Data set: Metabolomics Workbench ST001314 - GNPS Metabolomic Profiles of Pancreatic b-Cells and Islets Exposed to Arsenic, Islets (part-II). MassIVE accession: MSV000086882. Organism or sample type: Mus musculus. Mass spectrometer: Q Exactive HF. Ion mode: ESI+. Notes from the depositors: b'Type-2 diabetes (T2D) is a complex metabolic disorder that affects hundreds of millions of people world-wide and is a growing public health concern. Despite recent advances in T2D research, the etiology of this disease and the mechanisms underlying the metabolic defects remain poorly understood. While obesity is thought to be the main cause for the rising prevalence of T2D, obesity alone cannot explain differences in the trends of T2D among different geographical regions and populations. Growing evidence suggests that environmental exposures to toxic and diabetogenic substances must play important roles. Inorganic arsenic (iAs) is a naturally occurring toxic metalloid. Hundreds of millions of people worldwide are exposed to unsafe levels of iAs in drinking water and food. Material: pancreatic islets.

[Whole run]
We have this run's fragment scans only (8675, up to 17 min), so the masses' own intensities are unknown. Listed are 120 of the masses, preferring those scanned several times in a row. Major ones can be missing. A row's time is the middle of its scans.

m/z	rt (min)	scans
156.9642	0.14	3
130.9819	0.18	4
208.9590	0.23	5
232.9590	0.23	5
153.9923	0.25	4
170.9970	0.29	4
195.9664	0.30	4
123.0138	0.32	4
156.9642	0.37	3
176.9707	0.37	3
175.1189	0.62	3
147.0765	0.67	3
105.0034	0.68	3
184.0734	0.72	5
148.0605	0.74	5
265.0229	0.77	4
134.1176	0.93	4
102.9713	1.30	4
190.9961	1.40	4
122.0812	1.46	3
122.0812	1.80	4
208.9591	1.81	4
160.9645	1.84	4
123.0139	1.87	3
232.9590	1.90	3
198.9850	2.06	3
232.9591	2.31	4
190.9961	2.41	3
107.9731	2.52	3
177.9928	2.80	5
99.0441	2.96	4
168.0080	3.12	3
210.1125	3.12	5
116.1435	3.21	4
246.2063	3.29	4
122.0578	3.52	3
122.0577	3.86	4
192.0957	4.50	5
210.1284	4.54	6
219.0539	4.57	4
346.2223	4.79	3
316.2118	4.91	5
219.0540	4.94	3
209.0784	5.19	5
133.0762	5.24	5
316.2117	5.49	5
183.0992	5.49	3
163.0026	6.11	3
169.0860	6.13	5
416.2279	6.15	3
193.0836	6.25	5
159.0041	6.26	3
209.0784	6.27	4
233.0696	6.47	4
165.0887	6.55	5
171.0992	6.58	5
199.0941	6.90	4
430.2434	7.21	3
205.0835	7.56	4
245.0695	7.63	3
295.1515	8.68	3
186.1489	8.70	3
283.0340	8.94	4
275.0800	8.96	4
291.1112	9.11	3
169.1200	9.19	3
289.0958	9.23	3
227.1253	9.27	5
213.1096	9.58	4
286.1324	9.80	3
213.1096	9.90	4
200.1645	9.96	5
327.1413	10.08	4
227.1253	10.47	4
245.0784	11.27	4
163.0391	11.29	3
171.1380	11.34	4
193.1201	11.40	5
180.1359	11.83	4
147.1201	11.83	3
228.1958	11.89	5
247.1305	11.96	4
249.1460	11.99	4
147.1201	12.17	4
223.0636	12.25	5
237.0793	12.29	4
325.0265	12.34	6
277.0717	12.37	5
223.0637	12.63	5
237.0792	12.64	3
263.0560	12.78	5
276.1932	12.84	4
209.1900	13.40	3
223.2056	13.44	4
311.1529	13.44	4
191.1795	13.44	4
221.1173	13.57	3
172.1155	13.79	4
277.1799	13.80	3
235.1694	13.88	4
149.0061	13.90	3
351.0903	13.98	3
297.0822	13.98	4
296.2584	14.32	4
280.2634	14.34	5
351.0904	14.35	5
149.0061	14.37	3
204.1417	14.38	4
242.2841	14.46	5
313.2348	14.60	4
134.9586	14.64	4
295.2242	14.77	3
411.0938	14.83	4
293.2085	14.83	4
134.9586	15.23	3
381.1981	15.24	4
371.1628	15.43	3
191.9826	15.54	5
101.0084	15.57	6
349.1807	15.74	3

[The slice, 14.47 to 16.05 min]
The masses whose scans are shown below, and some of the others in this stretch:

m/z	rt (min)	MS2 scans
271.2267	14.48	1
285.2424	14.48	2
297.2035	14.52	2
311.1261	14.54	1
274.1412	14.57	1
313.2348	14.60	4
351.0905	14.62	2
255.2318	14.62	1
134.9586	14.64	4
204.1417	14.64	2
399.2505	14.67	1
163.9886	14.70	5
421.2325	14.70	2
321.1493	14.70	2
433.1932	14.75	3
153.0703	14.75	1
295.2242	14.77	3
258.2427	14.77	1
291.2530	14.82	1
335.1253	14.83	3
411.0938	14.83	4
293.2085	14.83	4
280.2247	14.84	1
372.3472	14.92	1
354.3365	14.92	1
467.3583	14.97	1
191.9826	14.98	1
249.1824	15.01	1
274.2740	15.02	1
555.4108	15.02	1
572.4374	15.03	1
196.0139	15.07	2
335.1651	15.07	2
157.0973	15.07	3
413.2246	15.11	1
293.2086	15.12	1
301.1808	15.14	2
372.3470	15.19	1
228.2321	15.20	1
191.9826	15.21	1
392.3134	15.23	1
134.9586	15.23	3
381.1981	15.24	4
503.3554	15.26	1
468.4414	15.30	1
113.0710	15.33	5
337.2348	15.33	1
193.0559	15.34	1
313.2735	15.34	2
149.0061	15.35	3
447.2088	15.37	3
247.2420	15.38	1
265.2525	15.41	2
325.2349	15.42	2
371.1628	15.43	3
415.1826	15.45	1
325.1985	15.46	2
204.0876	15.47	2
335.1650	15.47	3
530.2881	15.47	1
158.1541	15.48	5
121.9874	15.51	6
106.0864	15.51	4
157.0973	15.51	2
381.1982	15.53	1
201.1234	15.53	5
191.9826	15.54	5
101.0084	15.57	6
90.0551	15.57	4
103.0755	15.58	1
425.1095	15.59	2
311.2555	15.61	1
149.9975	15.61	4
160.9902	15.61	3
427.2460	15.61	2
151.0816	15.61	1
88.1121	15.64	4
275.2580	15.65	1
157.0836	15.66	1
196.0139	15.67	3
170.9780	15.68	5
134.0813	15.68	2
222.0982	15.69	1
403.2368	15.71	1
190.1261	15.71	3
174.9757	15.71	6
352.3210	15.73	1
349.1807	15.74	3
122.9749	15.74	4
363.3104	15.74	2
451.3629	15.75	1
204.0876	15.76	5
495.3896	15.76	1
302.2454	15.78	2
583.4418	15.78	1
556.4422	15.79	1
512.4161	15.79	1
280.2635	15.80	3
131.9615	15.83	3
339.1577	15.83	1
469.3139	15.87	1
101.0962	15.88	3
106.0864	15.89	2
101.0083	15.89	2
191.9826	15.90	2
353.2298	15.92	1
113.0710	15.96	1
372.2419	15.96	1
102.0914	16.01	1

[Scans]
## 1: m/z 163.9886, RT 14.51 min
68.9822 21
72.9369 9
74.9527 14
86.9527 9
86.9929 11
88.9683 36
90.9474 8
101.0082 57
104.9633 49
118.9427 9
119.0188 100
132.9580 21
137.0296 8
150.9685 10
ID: Likely inorganic or metal-containing ion.

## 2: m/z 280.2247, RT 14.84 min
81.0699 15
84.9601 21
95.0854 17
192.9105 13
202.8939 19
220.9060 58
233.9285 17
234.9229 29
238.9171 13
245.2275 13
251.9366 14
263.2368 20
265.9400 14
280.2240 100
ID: The ion is C15H31NNaO2+. Another ion of the same compound would help confirm this. Much of the strong signal is not assigned to this ion.

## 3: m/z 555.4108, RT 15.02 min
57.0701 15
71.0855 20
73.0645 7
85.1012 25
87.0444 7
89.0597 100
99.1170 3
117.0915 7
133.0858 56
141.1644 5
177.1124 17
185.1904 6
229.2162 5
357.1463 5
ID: [M+H]+ of C28H58O10; a weak lead is CCCCCCCCCCOCCOCCOCCOCCOCCOCCOCCOCCOCCO or something close to it. Likely class: Organooxygen compounds.
Assigned peaks:
- 229.2162: C14H29O2+
- 185.1904: C12H25O+
- 177.1124: C8H17O4+
- 141.1644: C10H21+
- 133.0858: C6H13O3+
- 117.0915: C6H13O2+
- 89.0597: C4H9O2+
- 87.0444: C4H7O2+
- 85.1012: C6H13+
- 73.0645: C4H9O+
- 71.0855: C5H11+
- 57.0701: C4H9+

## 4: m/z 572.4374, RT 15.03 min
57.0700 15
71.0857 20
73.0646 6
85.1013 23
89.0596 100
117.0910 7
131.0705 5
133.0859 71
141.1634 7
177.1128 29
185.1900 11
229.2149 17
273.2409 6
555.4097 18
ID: Elutes with scan 3, and together they fit one molecule, C28H58O10, as [M+H]+ there and [M+NH4]+ here. [M+NH4]+ of C28H58O10; a weak lead is CCCCCCCCCCOCCOCCOCCOCCOCCOCCOCCOCCOCCO or something close to it. Likely class: Organooxygen compounds.
Assigned peaks:
- 555.4097: C28H59O10+ (NH3 lost)
- 185.1900: C12H25O+
- 177.1128: C8H17O4+
- 141.1634: C10H21+
- 133.0859: C6H13O3+
- 131.0705: C6H11O3+
- 117.0910: C6H13O2+
- 89.0596: C4H9O2+
- 85.1013: C6H13+
- 73.0646: C4H9O+
- 71.0857: C5H11+
- 57.0700: C4H9+

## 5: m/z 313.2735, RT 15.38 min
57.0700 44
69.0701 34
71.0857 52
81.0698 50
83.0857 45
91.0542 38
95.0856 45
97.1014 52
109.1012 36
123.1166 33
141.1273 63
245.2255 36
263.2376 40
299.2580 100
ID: Ion C19H37O3+, likely [M+H]+ of C19H36O3; structure open. Likely class: Fatty Acyls.
Chance of each structure for C19H36O3 [M+H]+:
- Methyl 10-oxooctadecanoate, CCCCCCCCC(=O)CCCCCCCCC(=O)OC, p=0.27
- something else, p=0.73
Assigned peaks:
- 299.2580: C18H35O3+ (CH2 lost)
- 263.2376: C18H31O+
- 245.2255: C18H29+
- 141.1273: C9H17O+ (C10H20O2 lost)
- 123.1166: C9H15+ (C10H22O3 lost)
- 109.1012: C8H13+
- 97.1014: C7H13+
- 95.0856: C7H11+
- 91.0542: C7H7+
- 83.0857: C6H11+
- 81.0698: C6H9+
- 71.0857: C5H11+
- 69.0701: C5H9+
- 57.0700: C4H9+

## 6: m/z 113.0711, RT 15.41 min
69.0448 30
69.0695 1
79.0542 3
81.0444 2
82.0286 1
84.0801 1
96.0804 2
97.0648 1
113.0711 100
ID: The ion is C5H9N2O+. May be an in-source fragment.
Assigned peaks:
- 113.0711: C5H9N2O+ (precursor)
- 81.0444: C4H5N2+ (CH4O lost)
- 69.0448: C3H5N2+ (C2H4O lost)

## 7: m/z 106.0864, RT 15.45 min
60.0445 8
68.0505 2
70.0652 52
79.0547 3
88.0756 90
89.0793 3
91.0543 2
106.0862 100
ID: C4H11NO2, seen as [M+H]+; assigned to Diethanolamine, OCCNCCO. Likely class: Organonitrogen compounds.
Chance of each structure for C4H11NO2 [M+H]+:
- Diethanolamine, OCCNCCO, p=0.92
- something else, p=0.08
Assigned peaks:
- 106.0862: C4H12NO2+ (precursor)
- 88.0756: C4H10NO+ (H2O lost)
- 70.0652: C4H8N+ (2 H2O lost)
- 60.0445: C2H6NO+ (C2H6O lost)

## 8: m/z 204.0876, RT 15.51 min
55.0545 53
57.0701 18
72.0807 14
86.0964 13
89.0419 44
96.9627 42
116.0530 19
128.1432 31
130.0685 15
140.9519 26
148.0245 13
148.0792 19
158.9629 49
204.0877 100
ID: The ion is C9H18NS2+. Another ion of the same compound would help confirm this.
Assigned peaks:
- 204.0877: C9H18NS2+ (precursor)
- 148.0245: C5H10NS2+ (C4H8 lost)
- 130.0685: C6H12NS+ (C3H6S lost)
- 128.1432: C8H18N+ (CS2 lost)
- 116.0530: C5H10NS+ (C4H8S lost)
- 89.0419: C4H9S+ (C5H9NS lost)
- 86.0964: C5H12N+ (C4H6S2 lost)
- 72.0807: C4H10N+ (C5H8S2 lost)
- 57.0701: C4H9+ (C5H9NS2 lost)
- 55.0545: C4H7+ (C5H11NS2 lost)

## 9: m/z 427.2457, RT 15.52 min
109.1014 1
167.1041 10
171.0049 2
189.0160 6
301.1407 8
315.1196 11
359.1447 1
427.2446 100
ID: Ion C24H36NaO5+, likely [M+Na]+ of C24H36O5; structure open. Likely class: Benzene and substituted derivatives.
Chance of each structure for C24H36O5 [M+Na]+:
- CCCCC(CC)COC(=O)c1ccccc1C(=O)OCC(CC)CCC(C)=O (in silico), p=0.08
- 2-O-octanoyl 1-O-octyl benzene-1,2-dicarboxylate, CCCCCCCCOC(=O)c1ccccc1C(=O)OC(=O)CCCCCCC, p=0.05
- something else, p=0.87
Assigned peaks:
- 427.2446: C24H36NaO5+ (precursor)
- 315.1196: C16H20NaO5+ (C8H16 lost)
- 301.1407: C16H22NaO4+ (C8H14O lost)
- 189.0160: C8H6NaO4+
- 167.1041: C8H16NaO2+
- 109.1014: C8H13+

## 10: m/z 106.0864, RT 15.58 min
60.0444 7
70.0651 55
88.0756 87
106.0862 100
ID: C4H11NO2, seen as [M+H]+; assigned to Diethanolamine, OCCNCCO. Likely class: Organonitrogen compounds.
Chance of each structure for C4H11NO2 [M+H]+:
- Diethanolamine, OCCNCCO, p=0.92
- something else, p=0.08
Assigned peaks:
- 106.0862: C4H12NO2+ (precursor)
- 88.0756: C4H10NO+ (H2O lost)
- 70.0651: C4H8N+ (2 H2O lost)
- 60.0444: C2H6NO+ (C2H6O lost)

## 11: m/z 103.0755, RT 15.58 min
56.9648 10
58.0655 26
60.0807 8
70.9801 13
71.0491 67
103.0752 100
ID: Ion C5H11O2+, likely [M+H]+ of C5H10O2; structure open.
Chance of each structure for C5H10O2 [M+H]+:
- Methyl isobutyrate, COC(=O)C(C)C, p=0.45
- Methyl butyrate, CCCC(=O)OC, p=0.10
- something else, p=0.45
Assigned peaks:
- 103.0752: C5H11O2+ (precursor)
- 71.0491: C4H7O+ (CH4O lost)

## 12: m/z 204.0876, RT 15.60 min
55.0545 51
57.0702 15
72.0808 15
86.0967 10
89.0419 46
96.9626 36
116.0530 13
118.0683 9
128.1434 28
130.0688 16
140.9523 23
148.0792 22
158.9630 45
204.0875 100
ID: The ion is C9H18NS2+. Another ion of the same compound would help confirm this.
Assigned peaks:
- 204.0875: C9H18NS2+ (precursor)
- 130.0688: C6H12NS+ (C3H6S lost)
- 128.1434: C8H18N+ (CS2 lost)
- 118.0683: C5H12NS+ (C4H6S lost)
- 116.0530: C5H10NS+ (C4H8S lost)
- 89.0419: C4H9S+ (C5H9NS lost)
- 86.0967: C5H12N+ (C4H6S2 lost)
- 72.0808: C4H10N+ (C5H8S2 lost)
- 57.0702: C4H9+ (C5H9NS2 lost)
- 55.0545: C4H7+ (C5H11NS2 lost)

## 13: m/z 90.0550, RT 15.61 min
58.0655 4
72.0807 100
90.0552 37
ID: Best ion formula, uncertain: C3H8NO2+.

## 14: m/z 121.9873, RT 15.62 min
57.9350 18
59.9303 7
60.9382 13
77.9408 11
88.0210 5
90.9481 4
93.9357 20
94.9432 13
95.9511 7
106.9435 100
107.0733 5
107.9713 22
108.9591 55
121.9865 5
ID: Likely inorganic or metal-containing ion.

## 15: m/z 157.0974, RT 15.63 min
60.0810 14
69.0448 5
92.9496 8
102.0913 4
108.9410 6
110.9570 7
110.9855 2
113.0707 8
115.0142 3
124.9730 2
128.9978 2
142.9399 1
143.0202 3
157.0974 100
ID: Best ion formula, uncertain: C7H13N2O2+.

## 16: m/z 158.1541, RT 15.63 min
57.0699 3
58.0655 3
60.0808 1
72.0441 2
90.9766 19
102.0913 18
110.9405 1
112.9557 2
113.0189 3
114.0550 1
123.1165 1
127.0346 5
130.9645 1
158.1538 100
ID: Best ion formula, uncertain: C9H20NO+.

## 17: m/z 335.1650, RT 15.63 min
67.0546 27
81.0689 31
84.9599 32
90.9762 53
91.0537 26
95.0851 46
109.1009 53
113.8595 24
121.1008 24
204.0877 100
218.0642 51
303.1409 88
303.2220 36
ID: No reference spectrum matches. No confident formula.

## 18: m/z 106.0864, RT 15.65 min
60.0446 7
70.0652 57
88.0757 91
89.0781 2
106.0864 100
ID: C4H11NO2, seen as [M+H]+; assigned to Diethanolamine, OCCNCCO. Likely class: Organonitrogen compounds.
Chance of each structure for C4H11NO2 [M+H]+:
- Diethanolamine, OCCNCCO, p=0.92
- something else, p=0.08
Assigned peaks:
- 106.0864: C4H12NO2+ (precursor)
- 88.0757: C4H10NO+ (H2O lost)
- 70.0652: C4H8N+ (2 H2O lost)
- 60.0446: C2H6NO+ (C2H6O lost)

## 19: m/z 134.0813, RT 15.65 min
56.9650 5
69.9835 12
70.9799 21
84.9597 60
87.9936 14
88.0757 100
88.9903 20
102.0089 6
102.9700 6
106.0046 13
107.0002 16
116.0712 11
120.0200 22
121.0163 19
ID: Ion C5H12NO3+, likely [M+H]+ of C5H11NO3; structure open. Much of the strong signal is not assigned to this ion.

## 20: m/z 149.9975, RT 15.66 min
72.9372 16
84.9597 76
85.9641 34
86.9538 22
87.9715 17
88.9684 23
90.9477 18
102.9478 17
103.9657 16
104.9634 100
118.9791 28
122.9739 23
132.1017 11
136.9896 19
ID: Likely inorganic or metal-containing ion.

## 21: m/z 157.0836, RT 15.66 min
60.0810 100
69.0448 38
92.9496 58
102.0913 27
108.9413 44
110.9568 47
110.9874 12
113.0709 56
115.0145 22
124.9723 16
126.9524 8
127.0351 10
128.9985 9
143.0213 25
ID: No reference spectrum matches. No confident formula.

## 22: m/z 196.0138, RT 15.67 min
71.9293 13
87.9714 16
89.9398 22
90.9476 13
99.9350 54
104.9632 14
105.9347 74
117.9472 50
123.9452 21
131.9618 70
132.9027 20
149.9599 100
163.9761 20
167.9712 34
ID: Likely inorganic or metal-containing ion.

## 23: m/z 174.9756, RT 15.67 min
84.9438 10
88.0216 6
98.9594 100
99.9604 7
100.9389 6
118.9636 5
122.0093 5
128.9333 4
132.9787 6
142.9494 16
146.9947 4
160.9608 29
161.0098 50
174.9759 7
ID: Likely inorganic or metal-containing ion.

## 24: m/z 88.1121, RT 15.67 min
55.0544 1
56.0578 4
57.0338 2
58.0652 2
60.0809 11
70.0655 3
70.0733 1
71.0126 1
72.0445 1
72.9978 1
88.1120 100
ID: Ion C5H14N+, likely [M+H]+ of C5H13N; structure open. Likely class: Organonitrogen compounds.
Chance of each structure for C5H13N [M+H]+:
- N-ethylpropan-1-amine, CCCNCC, p=0.19
- N,N-Diethylmethylamine, CCN(C)CC, p=0.10
- N-ethylpropan-2-amine, CCNC(C)C, p=0.04
- Isoamylamine, CC(C)CCN, p=0.04
- Pentylamine, CCCCCN, p=0.04
- something else, p=0.59
Assigned peaks:
- 88.1120: C5H14N+ (precursor)
- 60.0809: C3H10N+ (C2H4 lost)
- 58.0652: C3H8N+ (C2H6 lost)

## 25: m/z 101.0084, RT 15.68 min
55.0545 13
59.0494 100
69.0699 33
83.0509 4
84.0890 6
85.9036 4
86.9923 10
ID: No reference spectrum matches. No confident formula.

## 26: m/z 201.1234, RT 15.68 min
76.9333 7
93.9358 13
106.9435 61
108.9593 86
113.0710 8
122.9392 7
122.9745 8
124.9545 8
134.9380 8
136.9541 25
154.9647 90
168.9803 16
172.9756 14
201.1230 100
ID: Likely inorganic or metal-containing ion.

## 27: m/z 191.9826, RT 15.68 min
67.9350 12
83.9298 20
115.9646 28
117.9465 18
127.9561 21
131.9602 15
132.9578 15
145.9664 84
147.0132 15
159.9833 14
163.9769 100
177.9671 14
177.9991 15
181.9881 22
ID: Likely inorganic or metal-containing ion.

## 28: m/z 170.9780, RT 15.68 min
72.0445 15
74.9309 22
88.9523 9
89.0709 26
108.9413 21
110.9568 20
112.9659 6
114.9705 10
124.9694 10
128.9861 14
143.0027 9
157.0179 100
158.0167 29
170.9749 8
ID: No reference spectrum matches. No confident formula. Mass differences fit C2H4O2 to 110.9568.

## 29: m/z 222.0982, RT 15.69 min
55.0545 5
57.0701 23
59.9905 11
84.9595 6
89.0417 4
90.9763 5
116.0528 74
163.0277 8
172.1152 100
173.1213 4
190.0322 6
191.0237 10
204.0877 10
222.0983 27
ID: [M+H]+ of C9H19NOS2; best candidate, uncertain: hydroxy N,N-dibutylcarbamodithioate, CCCCN(CCCC)C(=S)SO. Likely class: Organonitrogen compounds.
Chance of each structure for C9H19NOS2 [M+H]+:
- hydroxy N,N-dibutylcarbamodithioate, CCCCN(CCCC)C(=S)SO, p=0.58
- something else, p=0.42
Assigned peaks:
- 222.0983: C9H20NOS2+ (precursor)
- 204.0877: C9H18NS2+ (H2O lost)
- 172.1152: C9H18NS+ (H2OS lost)
- 116.0528: C5H10NS+ (C4H10OS lost)
- 89.0417: C4H9S+ (C5H11NOS lost)
- 59.9905: CH2NS+ (C8H18OS lost)
- 57.0701: C4H9+ (C5H11NOS2 lost)
- 55.0545: C4H7+ (C5H13NOS2 lost)

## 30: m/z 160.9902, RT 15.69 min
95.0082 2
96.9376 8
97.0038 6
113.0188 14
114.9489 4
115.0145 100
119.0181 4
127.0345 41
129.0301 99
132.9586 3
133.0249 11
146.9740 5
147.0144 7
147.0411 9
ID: Probably not a sample metabolite as such: magnesium adduct ion, MgC7H5OS+.

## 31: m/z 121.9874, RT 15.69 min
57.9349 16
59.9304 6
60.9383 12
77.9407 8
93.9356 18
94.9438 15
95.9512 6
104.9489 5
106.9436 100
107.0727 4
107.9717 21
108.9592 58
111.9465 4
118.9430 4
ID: Likely inorganic or metal-containing ion.

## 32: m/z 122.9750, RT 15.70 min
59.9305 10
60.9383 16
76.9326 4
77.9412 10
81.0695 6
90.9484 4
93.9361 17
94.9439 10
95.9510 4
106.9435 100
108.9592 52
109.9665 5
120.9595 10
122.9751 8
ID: Likely inorganic or metal-containing ion.

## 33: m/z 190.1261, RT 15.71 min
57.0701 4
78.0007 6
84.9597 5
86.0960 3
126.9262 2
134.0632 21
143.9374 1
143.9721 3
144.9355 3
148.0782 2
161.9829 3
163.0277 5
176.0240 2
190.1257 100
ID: Best ion formula, uncertain: C9H20NOS+.
Assigned peaks:
- 190.1257: C9H20NOS+ (precursor)
- 148.0782: C6H14NOS+ (C3H6 lost)
- 134.0632: C5H12NOS+ (C4H8 lost)
- 86.0960: C5H12N+ (C4H8OS lost)
- 78.0007: CH4NOS+ (C8H16 lost)
- 57.0701: C4H9+ (C5H11NOS lost)

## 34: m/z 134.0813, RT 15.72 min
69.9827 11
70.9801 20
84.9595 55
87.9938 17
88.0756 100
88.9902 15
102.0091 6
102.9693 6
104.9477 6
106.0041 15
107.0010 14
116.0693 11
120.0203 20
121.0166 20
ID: Ion C5H12NO3+, likely [M+H]+ of C5H11NO3; structure open. Much of the strong signal is not assigned to this ion.

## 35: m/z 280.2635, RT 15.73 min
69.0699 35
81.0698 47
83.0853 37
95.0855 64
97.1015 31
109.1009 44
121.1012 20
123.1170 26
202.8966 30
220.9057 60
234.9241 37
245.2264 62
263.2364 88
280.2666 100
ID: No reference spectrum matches. Ranked ion formulas (unconfirmed): C18H34NO+ 0.73. Top candidate: [M+H]+ of C18H33NO. Under C18H34NO+: assigned product ions: 263.2364 C18H31O+, 245.2264 C18H29+, 123.1170 C9H15+, 121.1012 C9H13+, 109.1009 C8H13+, 97.1015 C7H13+, 95.0855 C7H11+, 83.0853 C6H11+, 81.0698 C6H9+, 69.0699 C5H9+. Mass differences fit NH3 to 263.2364, H2O + NH3 to 245.2264.

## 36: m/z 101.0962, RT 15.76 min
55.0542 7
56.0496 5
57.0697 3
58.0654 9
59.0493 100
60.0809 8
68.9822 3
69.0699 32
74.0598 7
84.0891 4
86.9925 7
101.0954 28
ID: The ion is C6H13O+. Likely class: Organooxygen compounds.
Assigned peaks:
- 101.0954: C6H13O+ (precursor)
- 69.0699: C5H9+ (CH4O lost)
- 59.0493: C3H7O+ (C3H6 lost)
- 55.0542: C4H7+ (C2H6O lost)

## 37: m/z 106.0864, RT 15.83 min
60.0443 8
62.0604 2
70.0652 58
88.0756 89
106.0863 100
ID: [M+H]+, C4H11NO2, OCCNCCO, Diethanolamine [level 2]. Belongs to Organic nitrogen compounds > Organonitrogen compounds.
Assigned peaks:
- 106.0863: C4H12NO2+ (precursor)
- 88.0756: C4H10NO+ (H2O lost)
- 70.0652: C4H8N+ (2 H2O lost)
- 62.0604: C2H8NO+ (C2H4O lost)
- 60.0443: C2H6NO+ (C2H6O lost)

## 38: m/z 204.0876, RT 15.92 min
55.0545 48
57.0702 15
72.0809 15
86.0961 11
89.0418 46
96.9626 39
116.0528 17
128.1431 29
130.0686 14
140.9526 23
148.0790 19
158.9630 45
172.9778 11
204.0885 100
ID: The ion is C9H18NS2+. Another ion of the same compound would help confirm this.
Assigned peaks:
- 204.0885: C9H18NS2+ (precursor)
- 130.0686: C6H12NS+ (C3H6S lost)
- 128.1431: C8H18N+ (CS2 lost)
- 116.0528: C5H10NS+ (C4H8S lost)
- 89.0418: C4H9S+ (C5H9NS lost)
- 86.0961: C5H12N+ (C4H6S2 lost)
- 72.0809: C4H10N+ (C5H8S2 lost)
- 57.0702: C4H9+ (C5H9NS2 lost)
- 55.0545: C4H7+ (C5H11NS2 lost)

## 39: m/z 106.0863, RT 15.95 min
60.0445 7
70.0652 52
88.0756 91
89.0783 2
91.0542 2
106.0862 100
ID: C4H11NO2, seen as [M+H]+; assigned to Diethanolamine, OCCNCCO. Likely class: Organonitrogen compounds.
Chance of each structure for C4H11NO2 [M+H]+:
- Diethanolamine, OCCNCCO, p=0.92
- something else, p=0.08
Assigned peaks:
- 106.0862: C4H12NO2+ (precursor)
- 88.0756: C4H10NO+ (H2O lost)
- 70.0652: C4H8N+ (2 H2O lost)
- 60.0445: C2H6NO+ (C2H6O lost)

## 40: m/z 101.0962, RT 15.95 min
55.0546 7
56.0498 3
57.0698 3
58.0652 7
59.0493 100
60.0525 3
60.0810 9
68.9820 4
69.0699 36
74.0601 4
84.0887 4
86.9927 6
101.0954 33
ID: The ion is C6H13O+. Likely class: Organooxygen compounds.
Assigned peaks:
- 101.0954: C6H13O+ (precursor)
- 69.0699: C5H9+ (CH4O lost)
- 59.0493: C3H7O+ (C3H6 lost)
- 55.0546: C4H7+ (C2H6O lost)

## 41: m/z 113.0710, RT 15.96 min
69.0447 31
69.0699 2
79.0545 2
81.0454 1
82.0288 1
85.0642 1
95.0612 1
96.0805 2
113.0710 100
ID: The ion is C5H9N2O+. May be an in-source fragment.
Assigned peaks:
- 113.0710: C5H9N2O+ (precursor)
- 82.0288: C4H4NO+ (CH5N lost)
- 81.0454: C4H5N2+ (CH4O lost)
- 69.0447: C3H5N2+ (C2H4O lost)

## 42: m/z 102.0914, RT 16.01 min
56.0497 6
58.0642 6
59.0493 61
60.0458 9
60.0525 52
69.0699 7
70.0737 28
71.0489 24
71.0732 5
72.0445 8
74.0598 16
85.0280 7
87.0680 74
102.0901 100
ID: The ion is C5H12NO+.
Assigned peaks:
- 102.0901: C5H12NO+ (precursor)
- 74.0598: C3H8NO+ (C2H4 lost)
- 72.0445: C3H6NO+ (C2H6 lost)
- 71.0489: C4H7O+ (CH5N lost)
- 59.0493: C3H7O+ (C2H5N lost)
- 58.0642: C3H8N+ (C2H4O lost)
- 56.0497: C3H6N+ (C2H6O lost)

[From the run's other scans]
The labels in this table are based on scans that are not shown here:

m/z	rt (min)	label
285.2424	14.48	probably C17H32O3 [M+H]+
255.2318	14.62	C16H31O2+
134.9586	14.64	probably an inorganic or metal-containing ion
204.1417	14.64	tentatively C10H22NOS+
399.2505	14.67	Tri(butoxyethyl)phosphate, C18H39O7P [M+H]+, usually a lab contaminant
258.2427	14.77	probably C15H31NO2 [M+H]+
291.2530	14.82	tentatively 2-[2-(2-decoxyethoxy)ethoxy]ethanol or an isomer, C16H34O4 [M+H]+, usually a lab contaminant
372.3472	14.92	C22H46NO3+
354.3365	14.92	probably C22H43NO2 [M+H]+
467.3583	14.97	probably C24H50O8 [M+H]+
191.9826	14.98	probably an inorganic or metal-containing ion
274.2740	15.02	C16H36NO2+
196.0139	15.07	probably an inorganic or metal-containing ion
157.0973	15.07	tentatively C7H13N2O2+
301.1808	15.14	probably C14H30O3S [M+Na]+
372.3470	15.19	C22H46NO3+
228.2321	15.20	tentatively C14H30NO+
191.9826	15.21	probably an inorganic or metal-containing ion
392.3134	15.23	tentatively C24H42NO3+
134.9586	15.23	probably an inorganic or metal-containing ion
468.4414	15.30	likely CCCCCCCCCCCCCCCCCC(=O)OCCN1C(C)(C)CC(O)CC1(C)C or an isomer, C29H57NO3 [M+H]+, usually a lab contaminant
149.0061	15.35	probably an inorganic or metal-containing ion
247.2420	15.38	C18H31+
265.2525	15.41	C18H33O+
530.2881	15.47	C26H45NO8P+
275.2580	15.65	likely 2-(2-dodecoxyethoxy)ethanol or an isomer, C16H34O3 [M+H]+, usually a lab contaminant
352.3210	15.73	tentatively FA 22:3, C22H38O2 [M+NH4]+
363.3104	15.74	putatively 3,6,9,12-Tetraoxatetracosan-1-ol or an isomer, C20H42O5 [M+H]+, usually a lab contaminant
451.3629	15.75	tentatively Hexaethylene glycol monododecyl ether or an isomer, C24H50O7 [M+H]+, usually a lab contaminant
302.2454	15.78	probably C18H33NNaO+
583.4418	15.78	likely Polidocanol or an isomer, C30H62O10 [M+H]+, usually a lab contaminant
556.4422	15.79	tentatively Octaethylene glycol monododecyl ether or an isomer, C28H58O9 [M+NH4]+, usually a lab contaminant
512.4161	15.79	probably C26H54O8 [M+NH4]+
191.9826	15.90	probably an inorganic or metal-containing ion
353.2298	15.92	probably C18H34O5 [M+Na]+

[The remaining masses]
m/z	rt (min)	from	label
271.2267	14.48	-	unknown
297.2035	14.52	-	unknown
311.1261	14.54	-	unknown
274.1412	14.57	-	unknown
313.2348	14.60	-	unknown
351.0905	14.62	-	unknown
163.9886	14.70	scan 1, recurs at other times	probably an inorganic or metal-containing ion (perhaps background, or a peak's tail)
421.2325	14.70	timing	probably [M+Na]+ of the molecule that gives 399.2505 (Tri(butoxyethyl)phosphate), usually a lab contaminant
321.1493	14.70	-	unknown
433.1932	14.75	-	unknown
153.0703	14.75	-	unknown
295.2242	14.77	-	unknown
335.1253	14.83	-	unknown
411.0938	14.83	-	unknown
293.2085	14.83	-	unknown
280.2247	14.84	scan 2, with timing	probably [M+Na]+ of the molecule that gives 258.2427 (C15H31NO2)
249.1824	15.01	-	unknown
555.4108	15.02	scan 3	tentatively CCCCCCCCCCOCCOCCOCCOCCOCCOCCOCCOCCOCCO or an isomer, C28H58O10 [M+H]+, usually a lab contaminant
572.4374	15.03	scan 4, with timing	probably [M+NH4]+ of the molecule that gives 555.4108 (tentatively CCCCCCCCCCOCCOCCOCCOCCOCCOCCOCCOCCOCCO or an isomer), usually a lab contaminant
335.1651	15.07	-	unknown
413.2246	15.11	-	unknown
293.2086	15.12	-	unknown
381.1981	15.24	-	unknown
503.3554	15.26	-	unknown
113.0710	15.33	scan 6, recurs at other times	C5H9N2O+ (perhaps background, or a peak's tail)
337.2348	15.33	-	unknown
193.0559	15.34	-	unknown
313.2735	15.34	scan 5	probably C19H36O3 [M+H]+
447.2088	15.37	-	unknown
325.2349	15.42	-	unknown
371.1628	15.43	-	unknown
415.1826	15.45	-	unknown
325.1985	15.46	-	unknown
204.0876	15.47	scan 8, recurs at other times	probably C9H18NS2+ (perhaps background, or a peak's tail)
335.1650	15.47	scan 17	unknown
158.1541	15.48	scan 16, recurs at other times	tentatively C9H20NO+ (perhaps background, or a peak's tail)
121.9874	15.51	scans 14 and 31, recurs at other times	probably an inorganic or metal-containing ion (perhaps background, or a peak's tail)
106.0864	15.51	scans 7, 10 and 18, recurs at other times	Diethanolamine, C4H11NO2 [M+H]+, usually a lab contaminant (perhaps background, or a peak's tail)
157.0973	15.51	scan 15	tentatively C7H13N2O2+
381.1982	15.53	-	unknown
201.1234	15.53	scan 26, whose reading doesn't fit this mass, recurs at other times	unknown (perhaps background, or a peak's tail)
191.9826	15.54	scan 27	probably an inorganic or metal-containing ion
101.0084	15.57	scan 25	unknown
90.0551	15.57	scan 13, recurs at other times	tentatively C3H8NO2+ (perhaps background, or a peak's tail)
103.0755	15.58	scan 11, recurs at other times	probably C5H10O2 [M+H]+ (perhaps background, or a peak's tail)
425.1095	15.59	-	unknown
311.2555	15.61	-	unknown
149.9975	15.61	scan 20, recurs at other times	probably an inorganic or metal-containing ion (perhaps background, or a peak's tail)
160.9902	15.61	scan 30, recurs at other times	probably a magnesium adduct ion (perhaps background, or a peak's tail)
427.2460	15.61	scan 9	probably C24H36O5 [M+Na]+
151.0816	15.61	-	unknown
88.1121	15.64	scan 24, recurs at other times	probably C5H13N [M+H]+ (perhaps background, or a peak's tail)
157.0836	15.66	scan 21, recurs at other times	unknown (perhaps background, or a peak's tail)
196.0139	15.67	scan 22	probably an inorganic or metal-containing ion
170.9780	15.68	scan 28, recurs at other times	unknown (perhaps background, or a peak's tail)
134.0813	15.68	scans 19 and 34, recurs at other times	probably C5H11NO3 [M+H]+ (the spectrum may be mixed) (perhaps background, or a peak's tail)
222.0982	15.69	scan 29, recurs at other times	tentatively hydroxy N,N-dibutylcarbamodithioate, C9H19NOS2 [M+H]+, usually a lab contaminant (perhaps background, or a peak's tail)
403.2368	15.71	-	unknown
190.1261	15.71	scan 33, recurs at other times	tentatively C9H20NOS+ (perhaps background, or a peak's tail)
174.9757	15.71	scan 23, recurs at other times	probably an inorganic or metal-containing ion (perhaps background, or a peak's tail)
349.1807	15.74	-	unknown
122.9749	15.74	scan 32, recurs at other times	probably an inorganic or metal-containing ion (perhaps background, or a peak's tail)
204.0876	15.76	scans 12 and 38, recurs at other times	probably C9H18NS2+ (perhaps background, or a peak's tail)
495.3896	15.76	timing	probably [M+H]+ of the molecule that gives 512.4161 (C26H54O8)
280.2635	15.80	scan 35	unknown
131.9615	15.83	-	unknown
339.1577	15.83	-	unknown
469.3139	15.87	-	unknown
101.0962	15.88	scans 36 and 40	C6H13O+
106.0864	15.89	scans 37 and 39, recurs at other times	putatively Diethanolamine, C4H11NO2 [M+H]+, usually a lab contaminant (perhaps background, or a peak's tail)
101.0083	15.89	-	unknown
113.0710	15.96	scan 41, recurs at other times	C5H9N2O+ (perhaps background, or a peak's tail)
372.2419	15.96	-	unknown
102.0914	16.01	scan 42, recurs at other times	C5H12NO+ (perhaps background, or a peak's tail)

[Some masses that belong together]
- At 14.67 min, 2 masses probably come from one molecule, Tri(butoxyethyl)phosphate (C18H39O7P), usually a lab contaminant: 399.2505 [M+H]+ and 421.2325 [M+Na]+.
- At 14.77 min, 2 masses probably come from one molecule, C15H31NO2: 258.2427 [M+H]+ and 280.2247 [M+Na]+.
- At 15.02 min, 2 masses probably come from one molecule, tentatively CCCCCCCCCCOCCOCCOCCOCCOCCOCCOCCOCCOCCO or an isomer (C28H58O10), usually a lab contaminant: 555.4108 [M+H]+ and 572.4374 [M+NH4]+.
- At 15.79 min, 2 masses probably come from one molecule, C26H54O8: 512.4161 [M+NH4]+ and 495.3896 [M+H]+.